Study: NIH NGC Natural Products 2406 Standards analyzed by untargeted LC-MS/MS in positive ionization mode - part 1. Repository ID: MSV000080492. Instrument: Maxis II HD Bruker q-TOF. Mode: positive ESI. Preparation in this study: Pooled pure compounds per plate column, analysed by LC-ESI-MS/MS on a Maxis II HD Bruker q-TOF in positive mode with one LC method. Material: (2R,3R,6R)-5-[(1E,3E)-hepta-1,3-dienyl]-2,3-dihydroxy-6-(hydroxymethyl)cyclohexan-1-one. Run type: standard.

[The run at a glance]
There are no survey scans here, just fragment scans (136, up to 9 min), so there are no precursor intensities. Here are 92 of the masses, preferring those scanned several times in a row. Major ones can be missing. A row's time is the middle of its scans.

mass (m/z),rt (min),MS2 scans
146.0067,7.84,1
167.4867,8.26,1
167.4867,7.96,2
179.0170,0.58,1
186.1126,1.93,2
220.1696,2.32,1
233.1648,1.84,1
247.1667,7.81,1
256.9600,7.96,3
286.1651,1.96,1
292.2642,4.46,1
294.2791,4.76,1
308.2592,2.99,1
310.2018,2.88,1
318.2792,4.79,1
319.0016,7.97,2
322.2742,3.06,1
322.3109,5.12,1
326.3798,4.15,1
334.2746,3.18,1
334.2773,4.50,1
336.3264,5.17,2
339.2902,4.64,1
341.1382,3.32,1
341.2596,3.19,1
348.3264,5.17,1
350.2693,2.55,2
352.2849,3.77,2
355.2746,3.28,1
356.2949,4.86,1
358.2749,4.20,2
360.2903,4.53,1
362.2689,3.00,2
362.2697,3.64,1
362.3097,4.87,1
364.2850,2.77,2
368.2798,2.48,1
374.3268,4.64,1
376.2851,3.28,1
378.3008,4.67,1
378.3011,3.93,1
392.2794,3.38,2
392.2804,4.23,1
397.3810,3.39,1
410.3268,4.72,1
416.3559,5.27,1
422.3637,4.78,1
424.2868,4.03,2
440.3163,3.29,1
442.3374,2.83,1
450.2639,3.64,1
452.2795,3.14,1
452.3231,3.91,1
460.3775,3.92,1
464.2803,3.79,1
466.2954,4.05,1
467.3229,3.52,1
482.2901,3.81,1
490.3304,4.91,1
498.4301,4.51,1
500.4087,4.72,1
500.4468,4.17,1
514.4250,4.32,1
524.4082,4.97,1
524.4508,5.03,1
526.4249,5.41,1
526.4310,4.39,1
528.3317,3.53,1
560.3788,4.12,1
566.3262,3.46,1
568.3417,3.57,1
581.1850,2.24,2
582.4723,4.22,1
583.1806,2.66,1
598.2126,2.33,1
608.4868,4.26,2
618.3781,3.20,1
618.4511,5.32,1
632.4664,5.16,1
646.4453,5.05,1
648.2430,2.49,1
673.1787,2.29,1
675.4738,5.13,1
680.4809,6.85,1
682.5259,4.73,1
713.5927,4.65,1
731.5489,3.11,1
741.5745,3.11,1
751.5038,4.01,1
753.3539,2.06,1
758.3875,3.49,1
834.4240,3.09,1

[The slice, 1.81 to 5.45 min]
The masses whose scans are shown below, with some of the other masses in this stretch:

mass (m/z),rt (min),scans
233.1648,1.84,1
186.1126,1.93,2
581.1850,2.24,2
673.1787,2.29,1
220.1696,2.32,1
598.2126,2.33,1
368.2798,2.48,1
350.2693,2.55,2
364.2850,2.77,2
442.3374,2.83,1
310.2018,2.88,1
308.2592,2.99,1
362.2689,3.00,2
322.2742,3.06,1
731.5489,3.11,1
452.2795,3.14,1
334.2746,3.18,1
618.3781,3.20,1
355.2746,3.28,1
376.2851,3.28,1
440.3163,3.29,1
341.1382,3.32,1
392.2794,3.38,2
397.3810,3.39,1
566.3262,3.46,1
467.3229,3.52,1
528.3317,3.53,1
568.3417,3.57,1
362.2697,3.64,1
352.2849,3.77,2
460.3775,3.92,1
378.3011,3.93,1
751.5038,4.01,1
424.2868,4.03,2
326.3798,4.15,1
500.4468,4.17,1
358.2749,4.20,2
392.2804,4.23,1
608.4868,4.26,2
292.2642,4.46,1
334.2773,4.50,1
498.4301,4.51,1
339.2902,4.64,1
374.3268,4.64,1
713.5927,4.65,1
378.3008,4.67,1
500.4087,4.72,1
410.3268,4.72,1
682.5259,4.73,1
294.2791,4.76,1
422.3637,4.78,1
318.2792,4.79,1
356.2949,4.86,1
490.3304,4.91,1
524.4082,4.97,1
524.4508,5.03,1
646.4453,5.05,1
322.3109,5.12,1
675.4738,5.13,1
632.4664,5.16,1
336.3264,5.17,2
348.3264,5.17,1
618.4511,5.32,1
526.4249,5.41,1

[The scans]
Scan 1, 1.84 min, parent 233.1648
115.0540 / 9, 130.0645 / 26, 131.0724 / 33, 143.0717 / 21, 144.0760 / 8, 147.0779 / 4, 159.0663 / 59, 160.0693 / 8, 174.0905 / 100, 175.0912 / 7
Likely formula C14H20N2O ([M+H]+, ion C14H21N2O+).
Assigned peaks: 115.0540 C9H7+ | 130.0645 C9H8N+ | 174.0905 C11H12NO+ (loss of C3H9N)
Possible structures for C14H20N2O [M+H]+ (probability): 20% 5-MeO-NiPT, COc1ccc2[nH]cc(CCNC(C)C)c2c1 | 4% 5-MeO-MET, CCN(C)CCc1c[nH]c2ccc(OC)cc12 | 76% something else

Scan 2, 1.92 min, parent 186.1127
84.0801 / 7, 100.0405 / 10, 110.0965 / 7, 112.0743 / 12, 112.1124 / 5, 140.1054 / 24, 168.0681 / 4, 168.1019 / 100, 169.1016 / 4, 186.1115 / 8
Likely formula C9H15NO3 ([M+H]+, ion C9H16NO3+).
Assigned peaks: 84.0801 C5H10N+ | 100.0405 C4H6NO2+ (loss of C5H10O) | 110.0965 C7H12N+ (loss of C2H4O3) | 112.0743 C6H10NO+ (loss of C3H6O2) | 112.1124 C7H14N+ (loss of C2H2O3) | 140.1054 C8H14NO+ (loss of CH2O2) | 168.1019 C9H14NO2+ (loss of H2O) | 186.1115 precursor
Possible structures for C9H15NO3 [M+H]+ (probability): 35% 4-oxo-4-piperidin-1-ylbutanoic acid, O=C(O)CCC(=O)N1CCCCC1 | 65% something else

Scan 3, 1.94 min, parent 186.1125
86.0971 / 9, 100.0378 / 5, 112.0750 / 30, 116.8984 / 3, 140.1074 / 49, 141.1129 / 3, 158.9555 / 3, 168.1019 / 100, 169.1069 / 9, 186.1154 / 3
Likely formula C9H15NO3 ([M+H]+, ion C9H16NO3+).
Assigned peaks: 86.0971 C5H12N+ | 100.0378 C4H6NO2+ (loss of C5H10O) | 112.0750 C6H10NO+ (loss of C3H6O2) | 140.1074 C8H14NO+ (loss of CH2O2) | 168.1019 C9H14NO2+ (loss of H2O)
Possible structures for C9H15NO3 [M+H]+ (probability): 35% 4-oxo-4-piperidin-1-ylbutanoic acid, O=C(O)CCC(=O)N1CCCCC1 | 65% something else

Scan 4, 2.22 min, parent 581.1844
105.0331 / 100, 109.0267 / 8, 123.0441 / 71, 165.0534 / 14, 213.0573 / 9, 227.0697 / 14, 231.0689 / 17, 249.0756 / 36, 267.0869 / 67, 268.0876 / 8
[M+H]+ of C27H32O14; probably O=C(OCC1OC(Oc2ccc(O)cc2COC(=O)C2(O)C(O)CCC(O)C2O)C(O)C(O)C1O)c1ccccc1 or a near isomer. Class: Organooxygen compounds.
Assigned peaks: 105.0331 C7H5O+ | 109.0267 C6H5O2+ | 123.0441 C7H7O2+ | 165.0534 C9H9O3+ | 227.0697 C14H11O3+ | 231.0689 C6H15O9+ | 249.0756 C13H13O5+ | 267.0869 C13H15O6+
Possible structures for C27H32O14 [M+H]+ (probability): 49% O=C(OCC1OC(Oc2ccc(O)cc2COC(=O)C2(O)C(O)CCC(O)C2O)C(O)C(O)C1O)c1ccccc1 | 51% something else

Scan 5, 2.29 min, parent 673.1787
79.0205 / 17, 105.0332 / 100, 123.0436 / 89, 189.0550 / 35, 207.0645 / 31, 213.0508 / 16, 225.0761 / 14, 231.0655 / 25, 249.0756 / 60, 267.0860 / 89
Tentative composition C32H33O16+.
Assigned peaks: 105.0332 C7H5O+ | 123.0436 C7H7O2+ | 189.0550 C11H9O3+ | 207.0645 C11H11O4+ | 225.0761 C11H13O5+ | 231.0655 C13H11O4+ | 249.0756 C13H13O5+ | 267.0860 C13H15O6+

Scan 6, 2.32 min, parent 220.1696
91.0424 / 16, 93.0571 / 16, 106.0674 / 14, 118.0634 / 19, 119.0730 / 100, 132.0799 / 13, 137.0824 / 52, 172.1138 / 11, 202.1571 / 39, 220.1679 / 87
Likely formula C14H21NO ([M+H]+, ion C14H22NO+).
Assigned peaks: 118.0634 C8H8N+ | 132.0799 C9H10N+ (loss of C5H12O) | 172.1138 C12H14N+ | 202.1571 C14H20N+ (loss of H2O) | 220.1679 precursor

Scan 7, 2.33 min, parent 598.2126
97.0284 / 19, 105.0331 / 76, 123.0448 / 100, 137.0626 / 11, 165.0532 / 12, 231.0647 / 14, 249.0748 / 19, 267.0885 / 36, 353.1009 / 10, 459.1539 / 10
Appears at about the same time as scan 4, and together they fit one molecule, C27H32O14, as [M+H]+ there and [M+NH4]+ here. [M+NH4]+ of C27H32O14; a weak lead is O=C(OCC1OC(Oc2ccc(O)cc2COC(=O)C2(O)C(O)CCC(O)C2O)C(O)C(O)C1O)c1ccccc1 or something close to it. Class: Organooxygen compounds.
Assigned peaks: 97.0284 C5H5O2+ | 105.0331 C7H5O+ | 123.0448 C7H7O2+ | 165.0532 C9H9O3+ | 231.0647 C13H11O4+ | 249.0748 C13H13O5+ | 267.0885 C13H15O6+ | 459.1539 C20H27O12+

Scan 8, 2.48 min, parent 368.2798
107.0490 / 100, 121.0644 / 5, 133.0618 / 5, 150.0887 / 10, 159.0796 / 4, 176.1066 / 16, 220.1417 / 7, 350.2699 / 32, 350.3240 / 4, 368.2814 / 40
The ion is C21H38NO4+.
Assigned peaks: 107.0490 C7H7O+ | 121.0644 C8H9O+ | 159.0796 C11H11O+ | 176.1066 C11H14NO+ | 350.2699 C21H36NO3+ (loss of H2O) | 368.2814 precursor

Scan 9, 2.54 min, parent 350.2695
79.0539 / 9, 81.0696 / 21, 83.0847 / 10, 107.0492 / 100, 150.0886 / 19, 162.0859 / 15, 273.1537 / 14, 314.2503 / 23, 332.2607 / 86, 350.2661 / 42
Likely formula C21H35NO3 ([M+H]+, ion C21H36NO3+).
Assigned peaks: 79.0539 C6H7+ | 81.0696 C6H9+ | 83.0847 C6H11+ | 107.0492 C7H7O+ | 314.2503 C21H32NO+ (loss of 2 H2O) | 332.2607 C21H34NO2+ (loss of H2O) | 350.2661 precursor

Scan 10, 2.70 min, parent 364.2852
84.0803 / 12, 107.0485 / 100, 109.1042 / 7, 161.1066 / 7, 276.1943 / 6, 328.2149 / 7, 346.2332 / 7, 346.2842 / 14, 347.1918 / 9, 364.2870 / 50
Tentative composition C22H38NO3+.
Assigned peaks: 84.0803 C5H10N+ | 107.0485 C7H7O+ | 276.1943 C17H26NO2+ (loss of C5H12O) | 364.2870 precursor

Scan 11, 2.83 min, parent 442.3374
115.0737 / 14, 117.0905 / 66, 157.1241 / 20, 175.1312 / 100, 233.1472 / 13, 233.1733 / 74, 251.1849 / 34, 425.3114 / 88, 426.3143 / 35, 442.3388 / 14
[M+NH4]+ of C21H44O8; a weak lead is PPG (7), CC(O)COC(C)COC(C)COC(C)COC(C)COC(C)COC(C)CO or something close to it.
Assigned peaks: 115.0737 C6H11O2+ | 117.0905 C6H13O2+ | 157.1241 C9H17O2+ | 175.1312 C9H19O3+ | 233.1733 C12H25O4+ | 251.1849 C12H27O5+ | 425.3114 C21H45O8+ (loss of NH3) | 442.3388 precursor
Possible structures for C21H44O8 [M+NH4]+ (probability): 22% PPG (7), CC(O)COC(C)COC(C)COC(C)COC(C)COC(C)COC(C)CO | 10% OCCCOCCCOCCCOCCCOCCCOCCCOCCCO | 5% CC(O)COCC(C)OCC(C)OCC(C)OCC(C)OCC(C)OCC(C)O | 63% something else

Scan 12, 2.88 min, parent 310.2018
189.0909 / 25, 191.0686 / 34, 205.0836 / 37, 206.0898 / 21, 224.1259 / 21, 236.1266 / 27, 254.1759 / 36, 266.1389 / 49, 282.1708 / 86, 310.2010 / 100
Tentative composition C17H28NO4+.
Assigned peaks: 224.1259 C12H18NO3+ (loss of C5H10O) | 236.1266 C13H18NO3+ (loss of C4H10O) | 254.1759 C14H24NO3+ (loss of C3H4O) | 266.1389 C14H20NO4+ (loss of C3H8) | 282.1708 C15H24NO4+ (loss of C2H4) | 310.2010 precursor

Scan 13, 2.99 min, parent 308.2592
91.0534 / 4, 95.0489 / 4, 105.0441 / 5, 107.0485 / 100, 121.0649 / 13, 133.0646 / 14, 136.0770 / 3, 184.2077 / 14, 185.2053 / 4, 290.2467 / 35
Likely formula C19H33NO2 ([M+H]+, ion C19H34NO2+).
Assigned peaks: 91.0534 C7H7+ | 95.0489 C6H7O+ | 107.0485 C7H7O+ | 121.0649 C8H9O+ | 133.0646 C9H9O+ | 184.2077 C12H26N+ | 290.2467 C19H32NO+ (loss of H2O)
Possible structures for C19H33NO2 [M+H]+ (probability): 20% CCCCCCCCCCC(O)C(N)Cc1ccc(O)cc1 (in silico) | 80% something else

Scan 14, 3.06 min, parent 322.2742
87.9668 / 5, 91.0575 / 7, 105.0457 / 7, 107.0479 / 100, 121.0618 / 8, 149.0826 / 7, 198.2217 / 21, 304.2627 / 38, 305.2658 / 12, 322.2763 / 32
The ion is C20H36NO2+.
Assigned peaks: 107.0479 C7H7O+ | 198.2217 C13H28N+ | 304.2627 C20H34NO+ (loss of H2O) | 322.2763 precursor
Possible structures for C20H35NO2 [M+H]+ (probability): 16% Vitroprocine C, CCCCCCCCCCCC(O)C(N)Cc1ccc(O)cc1 | 84% something else

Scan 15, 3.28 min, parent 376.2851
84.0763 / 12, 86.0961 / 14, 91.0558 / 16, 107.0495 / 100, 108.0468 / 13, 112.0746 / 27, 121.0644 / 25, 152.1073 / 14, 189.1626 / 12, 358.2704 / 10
Tentative composition C23H38NO3+.
Assigned peaks: 86.0961 C5H12N+ | 91.0558 C7H7+ | 107.0495 C7H7O+ | 112.0746 C6H10NO+ | 121.0644 C8H9O+ | 152.1073 C9H14NO+ | 189.1626 C14H21+ | 358.2704 C23H36NO2+ (loss of H2O)

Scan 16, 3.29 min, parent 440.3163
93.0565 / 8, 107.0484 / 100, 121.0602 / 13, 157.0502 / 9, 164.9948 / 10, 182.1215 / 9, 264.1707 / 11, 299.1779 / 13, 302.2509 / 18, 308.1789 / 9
Tentative composition C28H42NO3+.
Assigned peaks: 107.0484 C7H7O+ | 302.2509 C20H32NO+
Possible structures for C28H41NO3 [M+H]+ (probability): 21% CCC(=O)N(CCC(c1ccc(OC(C)C)cc1)C(C)C)Cc1ccc(OC(C)C)cc1 | 79% something else

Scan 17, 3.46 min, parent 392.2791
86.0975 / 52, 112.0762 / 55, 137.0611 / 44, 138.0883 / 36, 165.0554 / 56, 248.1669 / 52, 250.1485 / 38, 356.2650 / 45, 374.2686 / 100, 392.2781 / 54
Tentative composition C23H38NO4+.
Assigned peaks: 86.0975 C5H12N+ | 112.0762 C6H10NO+ | 137.0611 C8H9O2+ | 165.0554 C9H9O3+ | 248.1669 C15H22NO2+ | 374.2686 C23H36NO3+ (loss of H2O) | 392.2781 precursor

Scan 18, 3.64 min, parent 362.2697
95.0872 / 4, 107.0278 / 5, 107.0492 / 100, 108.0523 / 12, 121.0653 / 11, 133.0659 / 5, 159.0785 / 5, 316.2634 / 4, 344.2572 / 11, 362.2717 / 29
The ion is C22H36NO3+.
Assigned peaks: 107.0492 C7H7O+ | 121.0653 C8H9O+ | 133.0659 C9H9O+ | 316.2634 C21H34NO+ (loss of CH2O2) | 344.2572 C22H34NO2+ (loss of H2O) | 362.2717 precursor

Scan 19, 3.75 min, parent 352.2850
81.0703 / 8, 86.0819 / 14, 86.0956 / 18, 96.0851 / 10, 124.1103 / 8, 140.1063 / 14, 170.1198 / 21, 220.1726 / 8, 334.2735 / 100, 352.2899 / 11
The ion is C21H38NO3+.
Assigned peaks: 81.0703 C6H9+ | 86.0956 C5H12N+ | 124.1103 C8H14N+ | 140.1063 C8H14NO+ | 334.2735 C21H36NO2+ (loss of H2O)

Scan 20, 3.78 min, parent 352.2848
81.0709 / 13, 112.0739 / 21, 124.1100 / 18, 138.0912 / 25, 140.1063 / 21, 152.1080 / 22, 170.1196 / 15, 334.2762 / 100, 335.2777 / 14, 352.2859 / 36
The ion is C21H38NO3+.
Assigned peaks: 81.0709 C6H9+ | 112.0739 C6H10NO+ | 138.0912 C8H12NO+ | 140.1063 C8H14NO+ | 152.1080 C9H14NO+ | 170.1196 C9H16NO2+ | 334.2762 C21H36NO2+ (loss of H2O) | 352.2859 precursor

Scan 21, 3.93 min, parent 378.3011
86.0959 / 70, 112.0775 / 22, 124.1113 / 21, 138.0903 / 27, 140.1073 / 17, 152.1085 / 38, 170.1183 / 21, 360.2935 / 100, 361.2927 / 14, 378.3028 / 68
The ion is C23H40NO3+.
Assigned peaks: 86.0959 C5H12N+ | 112.0775 C6H10NO+ | 124.1113 C8H14N+ | 138.0903 C8H12NO+ | 140.1073 C8H14NO+ | 152.1085 C9H14NO+ | 170.1183 C9H16NO2+ | 360.2935 C23H38NO2+ (loss of H2O) | 378.3028 precursor

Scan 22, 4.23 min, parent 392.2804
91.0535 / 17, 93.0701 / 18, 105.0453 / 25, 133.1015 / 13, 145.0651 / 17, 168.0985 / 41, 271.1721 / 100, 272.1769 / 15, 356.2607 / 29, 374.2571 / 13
Tentative composition C23H38NO4+. Some main peaks are unassigned, so the spectrum may be mixed.

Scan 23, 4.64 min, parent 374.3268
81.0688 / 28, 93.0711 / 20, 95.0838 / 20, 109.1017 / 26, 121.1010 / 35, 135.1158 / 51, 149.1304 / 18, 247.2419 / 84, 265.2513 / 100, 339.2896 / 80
Likely formula C21H40O4 ([M+NH4]+, ion C21H44NO4+).
Assigned peaks: 81.0688 C6H9+ | 93.0711 C7H9+ | 95.0838 C7H11+ | 109.1017 C8H13+ | 121.1010 C9H13+ | 135.1158 C10H15+ | 247.2419 C18H31+ | 265.2513 C18H33O+ | 339.2896 C21H39O3+ (loss of H2O + NH3)

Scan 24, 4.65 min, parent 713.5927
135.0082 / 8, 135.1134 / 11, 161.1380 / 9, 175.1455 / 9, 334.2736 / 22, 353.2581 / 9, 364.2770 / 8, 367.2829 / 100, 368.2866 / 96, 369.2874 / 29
The ion is C42H81O8+. This ion alone may not settle the call.

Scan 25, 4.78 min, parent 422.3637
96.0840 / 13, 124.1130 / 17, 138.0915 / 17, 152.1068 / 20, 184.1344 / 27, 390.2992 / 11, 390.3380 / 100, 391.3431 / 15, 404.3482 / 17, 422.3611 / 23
Tentative composition C26H48NO3+.
Assigned peaks: 124.1130 C8H14N+ | 138.0915 C8H12NO+ | 152.1068 C9H14NO+ | 184.1344 C10H18NO2+ | 390.3380 C25H44NO2+ (loss of CH4O) | 404.3482 C26H46NO2+ (loss of H2O) | 422.3611 precursor

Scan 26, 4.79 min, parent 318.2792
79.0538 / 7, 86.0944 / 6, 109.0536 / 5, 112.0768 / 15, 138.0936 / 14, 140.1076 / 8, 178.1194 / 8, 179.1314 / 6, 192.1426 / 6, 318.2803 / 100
The ion is C21H36NO+. A better scan would help confirm this.
Assigned peaks: 79.0538 C6H7+ | 112.0768 C6H10NO+ | 140.1076 C8H14NO+ | 318.2803 precursor

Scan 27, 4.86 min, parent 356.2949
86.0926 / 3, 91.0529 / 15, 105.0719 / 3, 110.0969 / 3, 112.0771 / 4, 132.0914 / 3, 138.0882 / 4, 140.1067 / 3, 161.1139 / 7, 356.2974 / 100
Tentative composition C24H38NO+. A better scan would help confirm this.

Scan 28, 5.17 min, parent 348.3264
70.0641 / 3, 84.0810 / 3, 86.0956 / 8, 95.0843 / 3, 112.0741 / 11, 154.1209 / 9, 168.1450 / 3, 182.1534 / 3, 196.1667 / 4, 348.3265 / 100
The ion is C23H42NO+.
Assigned peaks: 70.0641 C4H8N+ | 84.0810 C5H10N+ | 86.0956 C5H12N+ | 95.0843 C7H11+ | 112.0741 C6H10NO+ | 154.1209 C9H16NO+ | 182.1534 C11H20NO+ | 348.3265 precursor

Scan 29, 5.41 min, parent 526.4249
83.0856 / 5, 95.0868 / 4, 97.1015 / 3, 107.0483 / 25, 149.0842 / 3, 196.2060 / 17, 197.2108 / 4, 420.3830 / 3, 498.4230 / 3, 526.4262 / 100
Tentative composition C34H56NO3+.
Assigned peaks: 83.0856 C6H11+ | 95.0868 C7H11+ | 97.1015 C7H13+ | 107.0483 C7H7O+ | 196.2060 C13H26N+ | 420.3830 C27H50NO2+ | 526.4262 precursor
Possible structures for C34H55NO3 [M+H]+ (probability): 25% CCCCN(C)C(=O)CCCCCCCCCCC1Cc2cc(O)ccc2C2CCC3(C)C(O)CCC3C12 | 6% CC(C)CCCC(C)C1CCC2C3CCC4CC(O)C(O)C(NCc5ccccc5O)C4(C)C3CCC12C | 4% CCCCCC(=O)N(C)CCCCCCCCCC1Cc2cc(O)ccc2C2CCC3(C)C(O)CCC3C12 | 65% something else

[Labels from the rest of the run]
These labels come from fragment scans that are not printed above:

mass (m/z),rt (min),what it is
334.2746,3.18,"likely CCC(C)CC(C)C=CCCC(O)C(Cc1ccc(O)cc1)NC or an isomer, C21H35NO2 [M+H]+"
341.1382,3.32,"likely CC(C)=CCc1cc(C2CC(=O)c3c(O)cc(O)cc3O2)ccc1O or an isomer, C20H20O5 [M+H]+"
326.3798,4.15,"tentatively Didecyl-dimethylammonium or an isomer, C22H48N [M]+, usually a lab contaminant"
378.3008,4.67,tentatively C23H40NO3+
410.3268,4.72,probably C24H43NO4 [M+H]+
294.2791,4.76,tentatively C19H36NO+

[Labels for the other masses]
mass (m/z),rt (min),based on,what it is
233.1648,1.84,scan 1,probably C14H20N2O [M+H]+
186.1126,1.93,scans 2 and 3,probably C9H15NO3 [M+H]+
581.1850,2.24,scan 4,"likely O=C(OCC1OC(Oc2ccc(O)cc2COC(=O)C2(O)C(O)CCC(O)C2O)C(O)C(O)C1O)c1ccccc1 or an isomer, C27H32O14 [M+H]+"
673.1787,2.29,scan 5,tentatively C32H33O16+
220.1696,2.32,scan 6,probably C14H21NO [M+H]+
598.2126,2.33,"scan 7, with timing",probably [M+NH4]+ of the molecule that gives 581.1850 (C27H32O14)
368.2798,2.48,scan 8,C21H38NO4+
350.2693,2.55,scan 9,probably C21H35NO3 [M+H]+
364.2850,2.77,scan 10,tentatively C22H38NO3+
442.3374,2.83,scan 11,"tentatively PPG (7) or an isomer, C21H44O8 [M+NH4]+, usually a lab contaminant"
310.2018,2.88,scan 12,tentatively C17H28NO4+
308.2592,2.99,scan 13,probably C19H33NO2 [M+H]+
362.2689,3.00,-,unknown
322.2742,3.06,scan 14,C20H36NO2+
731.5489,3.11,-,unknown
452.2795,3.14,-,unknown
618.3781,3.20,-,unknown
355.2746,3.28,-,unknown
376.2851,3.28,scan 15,tentatively C23H38NO3+
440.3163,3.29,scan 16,tentatively C28H42NO3+
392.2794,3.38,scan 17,tentatively C23H38NO4+
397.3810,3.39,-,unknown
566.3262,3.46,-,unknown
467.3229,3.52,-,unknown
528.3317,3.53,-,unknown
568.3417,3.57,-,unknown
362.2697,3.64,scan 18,C22H36NO3+
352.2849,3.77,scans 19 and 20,C21H38NO3+
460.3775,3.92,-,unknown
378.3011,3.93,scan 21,C23H40NO3+
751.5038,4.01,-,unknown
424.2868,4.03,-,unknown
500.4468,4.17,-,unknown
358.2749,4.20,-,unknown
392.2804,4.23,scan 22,tentatively C23H38NO4+ (the spectrum may be mixed)
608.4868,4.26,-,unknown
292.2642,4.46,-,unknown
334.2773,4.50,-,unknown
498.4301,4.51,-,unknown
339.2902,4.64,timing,probably [M+H-H2O]+ of the molecule that gives 374.3268 (C21H40O4)
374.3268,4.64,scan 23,probably C21H40O4 [M+NH4]+
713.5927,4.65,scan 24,probably C42H81O8+
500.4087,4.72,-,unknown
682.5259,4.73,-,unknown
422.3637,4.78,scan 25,tentatively C26H48NO3+
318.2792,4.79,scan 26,probably C21H36NO+
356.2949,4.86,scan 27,tentatively C24H38NO+
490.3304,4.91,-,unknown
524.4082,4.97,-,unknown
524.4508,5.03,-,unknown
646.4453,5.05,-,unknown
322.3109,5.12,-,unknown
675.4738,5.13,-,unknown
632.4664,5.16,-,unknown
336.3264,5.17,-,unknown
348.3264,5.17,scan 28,C23H42NO+
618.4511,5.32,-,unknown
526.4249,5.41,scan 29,tentatively C34H56NO3+

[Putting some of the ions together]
- At 2.24 min, 2 masses probably come from one molecule, likely O=C(OCC1OC(Oc2ccc(O)cc2COC(=O)C2(O)C(O)CCC(O)C2O)C(O)C(O)C1O)c1ccccc1 or an isomer (C27H32O14): 581.1850 [M+H]+ and 598.2126 [M+NH4]+.
- At 4.64 min, 2 masses probably come from one molecule, C21H40O4: 374.3268 [M+NH4]+ and 339.2902 [M+H-H2O]+.